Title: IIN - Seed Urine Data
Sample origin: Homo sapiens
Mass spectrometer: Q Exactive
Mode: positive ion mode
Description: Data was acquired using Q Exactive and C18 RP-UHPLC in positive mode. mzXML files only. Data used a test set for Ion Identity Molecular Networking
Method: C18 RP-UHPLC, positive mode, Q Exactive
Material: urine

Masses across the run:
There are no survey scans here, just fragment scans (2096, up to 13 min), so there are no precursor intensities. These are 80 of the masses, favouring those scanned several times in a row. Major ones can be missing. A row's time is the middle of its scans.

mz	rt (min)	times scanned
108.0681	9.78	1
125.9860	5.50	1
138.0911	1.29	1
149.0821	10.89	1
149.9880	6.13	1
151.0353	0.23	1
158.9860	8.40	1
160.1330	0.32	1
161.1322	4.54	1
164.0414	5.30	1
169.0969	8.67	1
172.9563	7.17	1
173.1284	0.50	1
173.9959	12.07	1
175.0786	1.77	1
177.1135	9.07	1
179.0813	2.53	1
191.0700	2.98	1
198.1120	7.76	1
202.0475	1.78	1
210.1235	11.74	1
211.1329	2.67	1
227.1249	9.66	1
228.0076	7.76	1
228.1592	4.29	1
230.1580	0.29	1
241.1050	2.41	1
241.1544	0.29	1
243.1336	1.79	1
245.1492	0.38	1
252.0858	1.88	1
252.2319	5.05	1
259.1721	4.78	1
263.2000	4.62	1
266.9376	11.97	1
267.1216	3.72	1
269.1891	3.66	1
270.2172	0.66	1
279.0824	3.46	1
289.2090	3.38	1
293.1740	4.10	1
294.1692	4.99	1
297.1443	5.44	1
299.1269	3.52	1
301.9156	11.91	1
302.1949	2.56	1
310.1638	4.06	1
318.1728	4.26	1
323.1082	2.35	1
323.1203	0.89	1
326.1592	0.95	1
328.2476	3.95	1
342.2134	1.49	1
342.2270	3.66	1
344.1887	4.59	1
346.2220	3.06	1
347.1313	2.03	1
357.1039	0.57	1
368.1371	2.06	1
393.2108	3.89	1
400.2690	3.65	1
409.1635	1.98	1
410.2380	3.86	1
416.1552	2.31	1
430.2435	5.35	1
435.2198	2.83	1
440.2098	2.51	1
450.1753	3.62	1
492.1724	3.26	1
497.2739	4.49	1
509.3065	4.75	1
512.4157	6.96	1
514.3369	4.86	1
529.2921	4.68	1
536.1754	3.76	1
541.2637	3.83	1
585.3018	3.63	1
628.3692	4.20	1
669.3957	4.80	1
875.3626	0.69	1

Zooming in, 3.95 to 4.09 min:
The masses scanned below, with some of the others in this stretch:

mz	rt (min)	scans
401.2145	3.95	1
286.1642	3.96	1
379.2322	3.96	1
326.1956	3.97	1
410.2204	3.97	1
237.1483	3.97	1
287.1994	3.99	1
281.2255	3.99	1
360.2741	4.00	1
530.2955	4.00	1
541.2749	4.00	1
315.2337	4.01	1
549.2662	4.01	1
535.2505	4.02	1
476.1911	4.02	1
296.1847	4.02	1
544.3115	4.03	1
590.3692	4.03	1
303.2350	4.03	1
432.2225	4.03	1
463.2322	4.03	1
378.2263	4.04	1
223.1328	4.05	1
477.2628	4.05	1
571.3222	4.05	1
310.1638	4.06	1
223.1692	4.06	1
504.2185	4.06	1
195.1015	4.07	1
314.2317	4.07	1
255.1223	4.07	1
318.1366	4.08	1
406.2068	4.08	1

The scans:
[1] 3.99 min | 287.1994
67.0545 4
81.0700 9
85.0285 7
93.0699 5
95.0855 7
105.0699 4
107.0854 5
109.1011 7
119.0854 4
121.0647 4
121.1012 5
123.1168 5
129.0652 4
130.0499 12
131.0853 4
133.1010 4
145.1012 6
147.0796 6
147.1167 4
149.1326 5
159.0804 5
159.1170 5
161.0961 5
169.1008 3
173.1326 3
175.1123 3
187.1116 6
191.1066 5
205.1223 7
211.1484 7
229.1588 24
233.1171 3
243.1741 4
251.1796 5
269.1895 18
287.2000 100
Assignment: Best ion formula, uncertain: C19H27O2+. Confidence 0.81.
Annotated peaks:
  287.2000 precursor
  269.1895 C19H25O+ loss of H2O
  251.1796 C19H23+ loss of 2 H2O
  243.1741 C17H23O+ loss of C2H4O
  229.1588 C16H21O+ loss of C3H6O
  211.1484 C16H19+ loss of C3H8O2
  205.1223 C13H17O2+ loss of C6H10
  191.1066 C12H15O2+ loss of C7H12
  187.1116 C13H15O+
  175.1123 C12H15O+
  173.1326 C13H17+
  169.1008 C13H13+
  161.0961 C11H13O+
  159.1170 C12H15+
  159.0804 C11H11O+
  149.1326 C11H17+
  147.1167 C11H15+
  147.0796 C10H11O+
  145.1012 C11H13+
  133.1010 C10H13+
  131.0853 C10H11+
  123.1168 C9H15+
  121.1012 C9H13+
  121.0647 C8H9O+
  119.0854 C9H11+
  109.1011 C8H13+
  107.0854 C8H11+
  105.0699 C8H9+
  95.0855 C7H11+
  93.0699 C7H9+
  85.0285 C4H5O2+
  81.0700 C6H9+
  67.0545 C5H7+

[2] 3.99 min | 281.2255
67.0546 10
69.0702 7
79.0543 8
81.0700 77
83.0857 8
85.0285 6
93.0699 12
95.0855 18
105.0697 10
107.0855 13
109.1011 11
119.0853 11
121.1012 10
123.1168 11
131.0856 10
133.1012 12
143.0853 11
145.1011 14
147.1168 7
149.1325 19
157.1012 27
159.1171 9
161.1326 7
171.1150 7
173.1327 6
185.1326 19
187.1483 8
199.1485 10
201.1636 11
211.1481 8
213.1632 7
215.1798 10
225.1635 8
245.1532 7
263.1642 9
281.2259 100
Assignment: Ion formula C21H29+; adduct and structure open. Confidence 0.92.
Annotated peaks:
  281.2259 precursor
  225.1635 C17H21+ loss of C4H8
  215.1798 C16H23+ loss of C5H6
  213.1632 C16H21+ loss of C5H8
  211.1481 C16H19+ loss of C5H10
  201.1636 C15H21+ loss of C6H8
  199.1485 C15H19+ loss of C6H10
  187.1483 C14H19+ loss of C7H10
  185.1326 C14H17+ loss of C7H12
  173.1327 C13H17+
  161.1326 C12H17+
  159.1171 C12H15+
  157.1012 C12H13+
  149.1325 C11H17+
  147.1168 C11H15+
  145.1011 C11H13+
  143.0853 C11H11+
  133.1012 C10H13+
  131.0856 C10H11+
  123.1168 C9H15+
  121.1012 C9H13+
  119.0853 C9H11+
  109.1011 C8H13+
  107.0855 C8H11+
  105.0697 C8H9+
  95.0855 C7H11+
  93.0699 C7H9+
  83.0857 C6H11+
  81.0700 C6H9+
  79.0543 C6H7+
  69.0702 C5H9+
  67.0546 C5H7+

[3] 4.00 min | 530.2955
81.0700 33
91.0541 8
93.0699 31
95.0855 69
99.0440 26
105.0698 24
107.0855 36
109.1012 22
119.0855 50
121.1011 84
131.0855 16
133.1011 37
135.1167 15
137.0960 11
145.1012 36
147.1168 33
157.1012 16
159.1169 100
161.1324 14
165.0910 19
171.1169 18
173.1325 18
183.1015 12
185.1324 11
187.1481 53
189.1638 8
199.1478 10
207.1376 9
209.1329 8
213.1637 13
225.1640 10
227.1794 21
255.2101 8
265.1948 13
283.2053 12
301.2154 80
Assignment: Best ion formula, uncertain: C26H44NO10+. Confidence 0.59.
Annotated peaks:
  301.2154 C20H29O2+
  283.2053 C20H27O+
  265.1948 C20H25+
  255.2101 C19H27+
  227.1794 C17H23+
  225.1640 C17H21+
  213.1637 C16H21+
  209.1329 C16H17+
  207.1376 C13H19O2+
  199.1478 C15H19+
  189.1638 C14H21+
  187.1481 C14H19+
  185.1324 C14H17+
  183.1015 C10H15O3+
  173.1325 C13H17+
  171.1169 C13H15+
  165.0910 C10H13O2+
  161.1324 C12H17+
  159.1169 C12H15+
  157.1012 C12H13+
  147.1168 C11H15+
  145.1012 C11H13+
  137.0960 C9H13O+
  135.1167 C10H15+
  133.1011 C10H13+
  131.0855 C10H11+
  121.1011 C9H13+
  119.0855 C9H11+
  109.1012 C8H13+
  107.0855 C8H11+
  105.0698 C8H9+
  99.0440 C5H7O2+
  95.0855 C7H11+
  93.0699 C7H9+
  91.0541 C7H7+
  81.0700 C6H9+

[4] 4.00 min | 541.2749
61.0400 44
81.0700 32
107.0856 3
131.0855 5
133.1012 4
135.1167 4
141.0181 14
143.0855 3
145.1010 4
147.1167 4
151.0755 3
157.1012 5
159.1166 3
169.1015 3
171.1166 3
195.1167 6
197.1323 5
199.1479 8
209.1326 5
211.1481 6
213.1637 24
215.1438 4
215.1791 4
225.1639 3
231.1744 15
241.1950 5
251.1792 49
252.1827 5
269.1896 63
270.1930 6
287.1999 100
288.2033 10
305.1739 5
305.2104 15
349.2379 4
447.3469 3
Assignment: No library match. Candidate ion formulas, none certain: C26H41N2O10+ 0.38. Fragments with one fitting formula: 157.1012 C12H13+, 81.0700 C6H9+.

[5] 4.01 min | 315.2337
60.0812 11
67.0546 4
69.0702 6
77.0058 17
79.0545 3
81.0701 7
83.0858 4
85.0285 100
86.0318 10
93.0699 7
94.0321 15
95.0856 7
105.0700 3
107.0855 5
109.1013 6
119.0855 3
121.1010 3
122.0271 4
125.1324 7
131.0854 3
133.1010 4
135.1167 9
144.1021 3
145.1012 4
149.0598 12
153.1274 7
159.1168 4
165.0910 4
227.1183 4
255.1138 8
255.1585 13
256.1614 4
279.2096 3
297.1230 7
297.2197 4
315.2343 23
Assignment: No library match. No formula scored well. Fragments with one fitting formula: 153.1274 C10H17O+, 135.1167 C10H15+, 125.1324 C9H17+, 109.1013 C8H13+, 95.0856 C7H11+, 93.0699 C7H9+, 85.0285 C4H5O2+, 81.0701 C6H9+, 69.0702 C5H9+, 60.0812 C3H10N+. Often a marker: 85.0285 (the acylcarnitine marker); isomers are possible.

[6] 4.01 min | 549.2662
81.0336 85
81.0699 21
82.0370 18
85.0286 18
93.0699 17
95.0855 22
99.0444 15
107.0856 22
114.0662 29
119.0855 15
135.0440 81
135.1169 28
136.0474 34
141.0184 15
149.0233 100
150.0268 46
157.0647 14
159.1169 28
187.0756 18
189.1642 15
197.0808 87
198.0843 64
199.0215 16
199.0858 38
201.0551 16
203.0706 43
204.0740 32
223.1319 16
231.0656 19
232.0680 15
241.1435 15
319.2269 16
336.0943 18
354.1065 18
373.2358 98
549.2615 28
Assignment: Likely formula C27H42O10 ([M+Na]+, ion C27H42NaO10+). This ion alone may not settle the call. Confidence 0.85.
Annotated peaks:
  549.2615 precursor
  373.2358 C21H34NaO4+
  319.2269 C20H31O3+
  241.1435 C13H21O4+
  231.0656 C13H11O4+
  223.1319 C13H19O3+
  203.0706 C12H11O3+
  201.0551 C12H9O3+
  199.0215 C6H8NaO6+
  197.0808 C10H13O4+
  189.1642 C14H21+
  187.0756 C12H11O2+
  159.1169 C12H15+
  157.0647 C11H9O+
  149.0233 C8H5O3+
  141.0184 C6H5O4+
  135.1169 C10H15+
  135.0440 C8H7O2+
  119.0855 C9H11+
  107.0856 C8H11+
  99.0444 C5H7O2+
  95.0855 C7H11+
  93.0699 C7H9+
  85.0286 C4H5O2+
  81.0699 C6H9+
  81.0336 C5H5O+

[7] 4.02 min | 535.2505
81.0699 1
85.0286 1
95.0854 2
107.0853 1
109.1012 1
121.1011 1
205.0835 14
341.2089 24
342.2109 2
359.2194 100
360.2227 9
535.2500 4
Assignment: Likely formula C26H40O10 ([M+Na]+, ion C26H40NaO10+). Confidence 0.99.
Annotated peaks:
  535.2500 precursor
  359.2194 C20H32NaO4+
  341.2089 C20H30NaO3+
  205.0835 C10H14NaO3+

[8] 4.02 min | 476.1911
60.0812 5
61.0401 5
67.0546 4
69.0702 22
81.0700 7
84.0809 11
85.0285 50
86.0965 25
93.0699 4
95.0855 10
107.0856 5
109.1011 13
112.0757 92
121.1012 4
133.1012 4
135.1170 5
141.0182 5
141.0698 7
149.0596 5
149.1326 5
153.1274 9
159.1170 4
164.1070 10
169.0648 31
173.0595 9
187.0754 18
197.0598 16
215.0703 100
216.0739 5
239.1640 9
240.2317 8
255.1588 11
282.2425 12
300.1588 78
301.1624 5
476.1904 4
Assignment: Likely formula C24H29NO9 ([M+H]+, ion C24H30NO9+). Confidence 0.81.
Annotated peaks:
  476.1904 precursor
  300.1588 C18H22NO3+
  255.1588 C14H23O4+
  239.1640 C14H23O3+
  215.0703 C13H11O3+
  197.0598 C13H9O2+
  187.0754 C12H11O2+
  173.0595 C11H9O2+
  169.0648 C12H9O+
  164.1070 C10H14NO+
  159.1170 C12H15+
  153.1274 C10H17O+
  149.1326 C11H17+
  149.0596 C9H9O2+
  141.0698 C11H9+
  141.0182 C6H5O4+
  135.1170 C10H15+
  133.1012 C10H13+
  121.1012 C9H13+
  112.0757 C6H10NO+
  109.1011 C8H13+
  107.0856 C8H11+
  95.0855 C7H11+
  93.0699 C7H9+
  86.0965 C5H12N+
  85.0285 C4H5O2+
  84.0809 C5H10N+
  81.0700 C6H9+
  69.0702 C5H9+
  67.0546 C5H7+
  60.0812 C3H10N+

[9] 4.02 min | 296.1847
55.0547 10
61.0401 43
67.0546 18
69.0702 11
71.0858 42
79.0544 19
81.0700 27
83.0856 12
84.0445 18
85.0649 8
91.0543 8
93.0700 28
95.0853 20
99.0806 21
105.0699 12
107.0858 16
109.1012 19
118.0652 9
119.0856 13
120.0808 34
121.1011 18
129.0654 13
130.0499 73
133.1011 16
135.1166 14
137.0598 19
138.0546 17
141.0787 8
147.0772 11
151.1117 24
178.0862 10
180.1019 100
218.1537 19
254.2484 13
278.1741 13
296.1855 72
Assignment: Best ion formula, uncertain: C16H26NO4+. This ion alone may not settle the call. Confidence 0.65.
Annotated peaks:
  296.1855 precursor
  278.1741 C16H24NO3+ loss of H2O
  218.1537 C14H20NO+ loss of C2H6O3
  180.1019 C10H14NO2+
  178.0862 C10H12NO2+
  151.1117 C10H15O+
  138.0546 C7H8NO2+
  137.0598 C8H9O2+
  135.1166 C10H15+
  133.1011 C10H13+
  130.0499 C5H8NO3+
  121.1011 C9H13+
  120.0808 C8H10N+
  119.0856 C9H11+
  118.0652 C8H8N+
  109.1012 C8H13+
  107.0858 C8H11+
  105.0699 C8H9+
  99.0806 C6H11O+
  95.0853 C7H11+
  93.0700 C7H9+
  91.0543 C7H7+
  85.0649 C5H9O+
  84.0445 C4H6NO+
  83.0856 C6H11+
  81.0700 C6H9+
  79.0544 C6H7+
  71.0858 C5H11+
  69.0702 C5H9+
  67.0546 C5H7+
  55.0547 C4H7+

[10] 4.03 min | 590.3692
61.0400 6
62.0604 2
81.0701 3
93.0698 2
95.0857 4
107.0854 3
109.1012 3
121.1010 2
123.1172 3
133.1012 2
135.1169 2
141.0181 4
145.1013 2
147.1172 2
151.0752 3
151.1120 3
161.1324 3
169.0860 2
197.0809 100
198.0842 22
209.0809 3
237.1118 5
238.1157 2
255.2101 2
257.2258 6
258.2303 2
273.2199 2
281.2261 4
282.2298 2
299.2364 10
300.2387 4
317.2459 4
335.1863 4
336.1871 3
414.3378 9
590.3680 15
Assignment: Best ion formula, uncertain: C33H52NO8+. A better scan would help confirm this. Confidence 0.73.
Annotated peaks:
  590.3680 precursor
  414.3378 C27H44NO2+
  335.1863 C19H27O5+
  299.2364 C21H31O+
  281.2261 C21H29+
  257.2258 C19H29+
  237.1118 C13H17O4+
  197.0809 C10H13O4+
  95.0857 C7H11+

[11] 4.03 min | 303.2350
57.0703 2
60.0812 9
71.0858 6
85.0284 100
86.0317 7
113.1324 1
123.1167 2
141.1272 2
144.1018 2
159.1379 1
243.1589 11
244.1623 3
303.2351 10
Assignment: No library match. Candidate ion formulas, none certain: C17H35O2S+ 0.40. Fragments with one fitting formula: 85.0284 C4H5O2+, 71.0858 C5H11+, 60.0812 C3H10N+. Often a marker: 85.0284 (the acylcarnitine marker); isomers are possible.

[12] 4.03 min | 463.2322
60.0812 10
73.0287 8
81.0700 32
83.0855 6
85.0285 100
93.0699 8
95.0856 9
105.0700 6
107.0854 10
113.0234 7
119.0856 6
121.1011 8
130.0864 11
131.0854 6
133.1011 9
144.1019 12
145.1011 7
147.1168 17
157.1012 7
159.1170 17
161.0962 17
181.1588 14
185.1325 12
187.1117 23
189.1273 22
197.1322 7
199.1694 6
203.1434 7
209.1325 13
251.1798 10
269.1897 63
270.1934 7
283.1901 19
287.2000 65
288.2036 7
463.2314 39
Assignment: Likely formula C25H34O8 ([M+H]+, ion C25H35O8+). Confidence 0.73.
Annotated peaks:
  463.2314 precursor
  287.2000 C19H27O2+
  283.1901 C16H27O4+
  269.1897 C19H25O+
  251.1798 C19H23+
  209.1325 C16H17+
  203.1434 C14H19O+
  199.1694 C12H23O2+
  197.1322 C15H17+
  189.1273 C13H17O+
  187.1117 C13H15O+
  185.1325 C14H17+
  181.1588 C12H21O+
  161.0962 C11H13O+
  159.1170 C12H15+
  157.1012 C12H13+
  147.1168 C11H15+
  145.1011 C11H13+
  133.1011 C10H13+
  131.0854 C10H11+
  121.1011 C9H13+
  119.0856 C9H11+
  113.0234 C5H5O3+
  107.0854 C8H11+
  105.0700 C8H9+
  95.0856 C7H11+
  93.0699 C7H9+
  85.0285 C4H5O2+
  83.0855 C6H11+
  81.0700 C6H9+
  73.0287 C3H5O2+
Ranked candidates for C25H34O8 [M+H]+:
  6-dehydrotestosterone 17-glucosiduronic acid, CC12CCC(=O)C=C1C=CC1C2CCC2(C)C(OC3OC(C(=O)O)C(O)C(O)C3O)CCC12: 7%
  CC12CCC3C(CC=C4C=C(OC5OC(C(=O)O)C(O)C(O)C5O)CCC43C)C1CCC2=O: 5%
  other: 88%

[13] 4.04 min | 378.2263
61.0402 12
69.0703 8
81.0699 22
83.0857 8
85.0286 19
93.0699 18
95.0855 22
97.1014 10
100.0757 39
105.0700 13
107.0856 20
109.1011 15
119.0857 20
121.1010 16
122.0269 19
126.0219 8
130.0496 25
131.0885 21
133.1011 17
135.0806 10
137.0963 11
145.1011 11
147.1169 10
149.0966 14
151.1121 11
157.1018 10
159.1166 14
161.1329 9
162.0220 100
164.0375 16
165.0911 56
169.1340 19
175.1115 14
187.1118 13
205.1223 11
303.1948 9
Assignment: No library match. No formula scored well. Fragments with one fitting formula: 169.1340 C9H17N2O+, 161.1329 C12H17+, 159.1166 C12H15+, 157.1018 C12H13+, 151.1121 C10H15O+, 149.0966 C10H13O+, 147.1169 C11H15+, 145.1011 C11H13+, 137.0963 C9H13O+, 135.0806 C9H11O+, 133.1011 C10H13+, 130.0496 C5H8NO3+, 121.1010 C9H13+, 119.0857 C9H11+, 109.1011 C8H13+, 107.0856 C8H11+, 105.0700 C8H9+, 100.0757 C5H10NO+, 97.1014 C7H13+, 95.0855 C7H11+, 93.0699 C7H9+, 85.0286 C4H5O2+, 83.0857 C6H11+, 81.0699 C6H9+, 69.0703 C5H9+.

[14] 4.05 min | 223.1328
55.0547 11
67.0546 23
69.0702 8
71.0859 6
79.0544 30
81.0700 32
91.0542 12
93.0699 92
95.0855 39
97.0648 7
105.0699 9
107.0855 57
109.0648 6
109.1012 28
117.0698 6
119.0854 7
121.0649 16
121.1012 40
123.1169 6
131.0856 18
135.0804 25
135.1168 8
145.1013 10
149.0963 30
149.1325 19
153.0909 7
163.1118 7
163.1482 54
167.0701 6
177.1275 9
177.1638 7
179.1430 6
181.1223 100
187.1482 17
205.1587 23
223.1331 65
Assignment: Ion formula C13H19O3+; adduct and structure open. Confidence 1.00.
Annotated peaks:
  223.1331 precursor
  181.1223 C11H17O2+ loss of C2H2O
  179.1430 C12H19O+ loss of CO2
  177.1275 C12H17O+ loss of CH2O2
  167.0701 C9H11O3+ loss of C4H8
  163.1118 C11H15O+ loss of C2H4O2
  153.0909 C9H13O2+ loss of C4H6O
  149.1325 C11H17+ loss of C2H2O3
  149.0963 C10H13O+ loss of C3H6O2
  145.1013 C11H13+ loss of C2H6O3
  135.1168 C10H15+ loss of C3H4O3
  135.0804 C9H11O+ loss of C4H8O2
  131.0856 C10H11+ loss of C3H8O3
  123.1169 C9H15+
  121.1012 C9H13+
  121.0649 C8H9O+
  119.0854 C9H11+
  117.0698 C9H9+
  109.1012 C8H13+
  109.0648 C7H9O+
  107.0855 C8H11+
  105.0699 C8H9+
  97.0648 C6H9O+
  95.0855 C7H11+
  93.0699 C7H9+
  91.0542 C7H7+
  81.0700 C6H9+
  79.0544 C6H7+
  71.0859 C5H11+
  69.0702 C5H9+
  67.0546 C5H7+
  55.0547 C4H7+

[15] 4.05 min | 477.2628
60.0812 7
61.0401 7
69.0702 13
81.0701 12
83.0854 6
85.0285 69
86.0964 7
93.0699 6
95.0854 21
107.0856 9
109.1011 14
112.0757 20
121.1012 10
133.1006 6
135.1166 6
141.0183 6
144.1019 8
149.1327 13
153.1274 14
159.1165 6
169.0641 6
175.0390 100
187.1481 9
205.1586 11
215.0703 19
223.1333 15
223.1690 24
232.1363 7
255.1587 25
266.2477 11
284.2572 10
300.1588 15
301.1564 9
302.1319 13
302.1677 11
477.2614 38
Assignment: Likely formula C22H40N2O7S ([M+H]+, ion C22H41N2O7S+). A better scan would help confirm this. Confidence 0.75.
Annotated peaks:
  477.2614 precursor
  284.2572 C17H34NO2+
  266.2477 C17H32NO+
  255.1587 C14H23O4+
  232.1363 C11H22NO2S+
  223.1690 C14H23O2+
  223.1333 C13H19O3+
  205.1586 C14H21O+
  187.1481 C14H19+
  175.0390 C10H7O3+
  159.1165 C12H15+
  153.1274 C10H17O+
  149.1327 C11H17+
  144.1019 C7H14NO2+
  141.0183 C6H5O4+
  135.1166 C10H15+
  133.1006 C10H13+
  121.1012 C9H13+
  112.0757 C6H10NO+
  109.1011 C8H13+
  107.0856 C8H11+
  95.0854 C7H11+
  93.0699 C7H9+
  86.0964 C5H12N+
  85.0285 C4H5O2+
  83.0854 C6H11+
  81.0701 C6H9+
  69.0702 C5H9+
  60.0812 C3H10N+

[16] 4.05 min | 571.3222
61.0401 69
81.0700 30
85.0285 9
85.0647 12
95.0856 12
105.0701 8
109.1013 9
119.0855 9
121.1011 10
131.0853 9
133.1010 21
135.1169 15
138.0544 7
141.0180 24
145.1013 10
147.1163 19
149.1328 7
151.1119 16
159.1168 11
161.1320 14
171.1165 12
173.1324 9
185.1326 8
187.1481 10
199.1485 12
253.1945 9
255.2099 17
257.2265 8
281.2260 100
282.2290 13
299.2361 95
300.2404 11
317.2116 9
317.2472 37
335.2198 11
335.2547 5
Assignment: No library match. Candidate ion formulas, none certain: C28H47N2O10+ 0.43. Fragments with one fitting formula: 173.1324 C13H17+, 171.1165 C13H15+, 161.1320 C12H17+, 159.1168 C12H15+, 151.1119 C10H15O+, 149.1328 C11H17+, 147.1163 C11H15+, 145.1013 C11H13+, 135.1169 C10H15+, 133.1010 C10H13+, 131.0853 C10H11+, 121.1011 C9H13+, 119.0855 C9H11+, 109.1013 C8H13+, 105.0701 C8H9+, 95.0856 C7H11+, 85.0647 C5H9O+, 85.0285 C4H5O2+, 81.0700 C6H9+.

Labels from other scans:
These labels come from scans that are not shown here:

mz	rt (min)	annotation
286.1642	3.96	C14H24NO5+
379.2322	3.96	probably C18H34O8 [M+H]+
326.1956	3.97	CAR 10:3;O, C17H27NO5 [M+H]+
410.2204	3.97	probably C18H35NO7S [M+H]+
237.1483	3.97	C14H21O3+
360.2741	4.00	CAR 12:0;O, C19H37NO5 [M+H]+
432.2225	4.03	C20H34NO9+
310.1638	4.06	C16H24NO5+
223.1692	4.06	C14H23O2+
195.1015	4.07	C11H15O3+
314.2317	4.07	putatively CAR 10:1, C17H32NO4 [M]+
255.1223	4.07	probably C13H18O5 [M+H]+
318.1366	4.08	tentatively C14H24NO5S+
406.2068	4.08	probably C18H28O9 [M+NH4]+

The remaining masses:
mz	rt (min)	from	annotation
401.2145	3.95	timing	probably [M+Na]+ of the molecule that gives 379.2322 (C18H34O8)
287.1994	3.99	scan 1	tentatively C19H27O2+
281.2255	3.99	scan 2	C21H29+
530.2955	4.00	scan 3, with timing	probably [M+NH4]+ of the molecule that gives 535.2505 (C26H40O10)
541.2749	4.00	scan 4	unassigned
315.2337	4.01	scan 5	unassigned
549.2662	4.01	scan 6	probably C27H42O10 [M+Na]+
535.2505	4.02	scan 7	probably C26H40O10 [M+Na]+
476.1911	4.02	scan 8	probably C24H29NO9 [M+H]+
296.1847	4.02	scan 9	tentatively C16H26NO4+
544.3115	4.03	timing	probably [M+NH4]+ of the molecule that gives 549.2662 (C27H42O10)
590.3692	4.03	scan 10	tentatively C33H52NO8+
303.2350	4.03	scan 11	unassigned
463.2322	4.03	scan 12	probably C25H34O8 [M+H]+
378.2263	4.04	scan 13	unassigned
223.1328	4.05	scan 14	C13H19O3+
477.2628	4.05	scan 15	probably C22H40N2O7S [M+H]+
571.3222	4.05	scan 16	unassigned
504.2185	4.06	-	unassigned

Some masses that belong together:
- At 3.96 min, 2 masses probably come from one molecule, C18H34O8: 379.2322 [M+H]+ and 401.2145 [M+Na]+.
- At 4.01 min, 2 masses probably come from one molecule, C27H42O10: 549.2662 [M+Na]+ and 544.3115 [M+NH4]+.
- At 4.02 min, 2 masses probably come from one molecule, C26H40O10: 535.2505 [M+Na]+ and 530.2955 [M+NH4]+.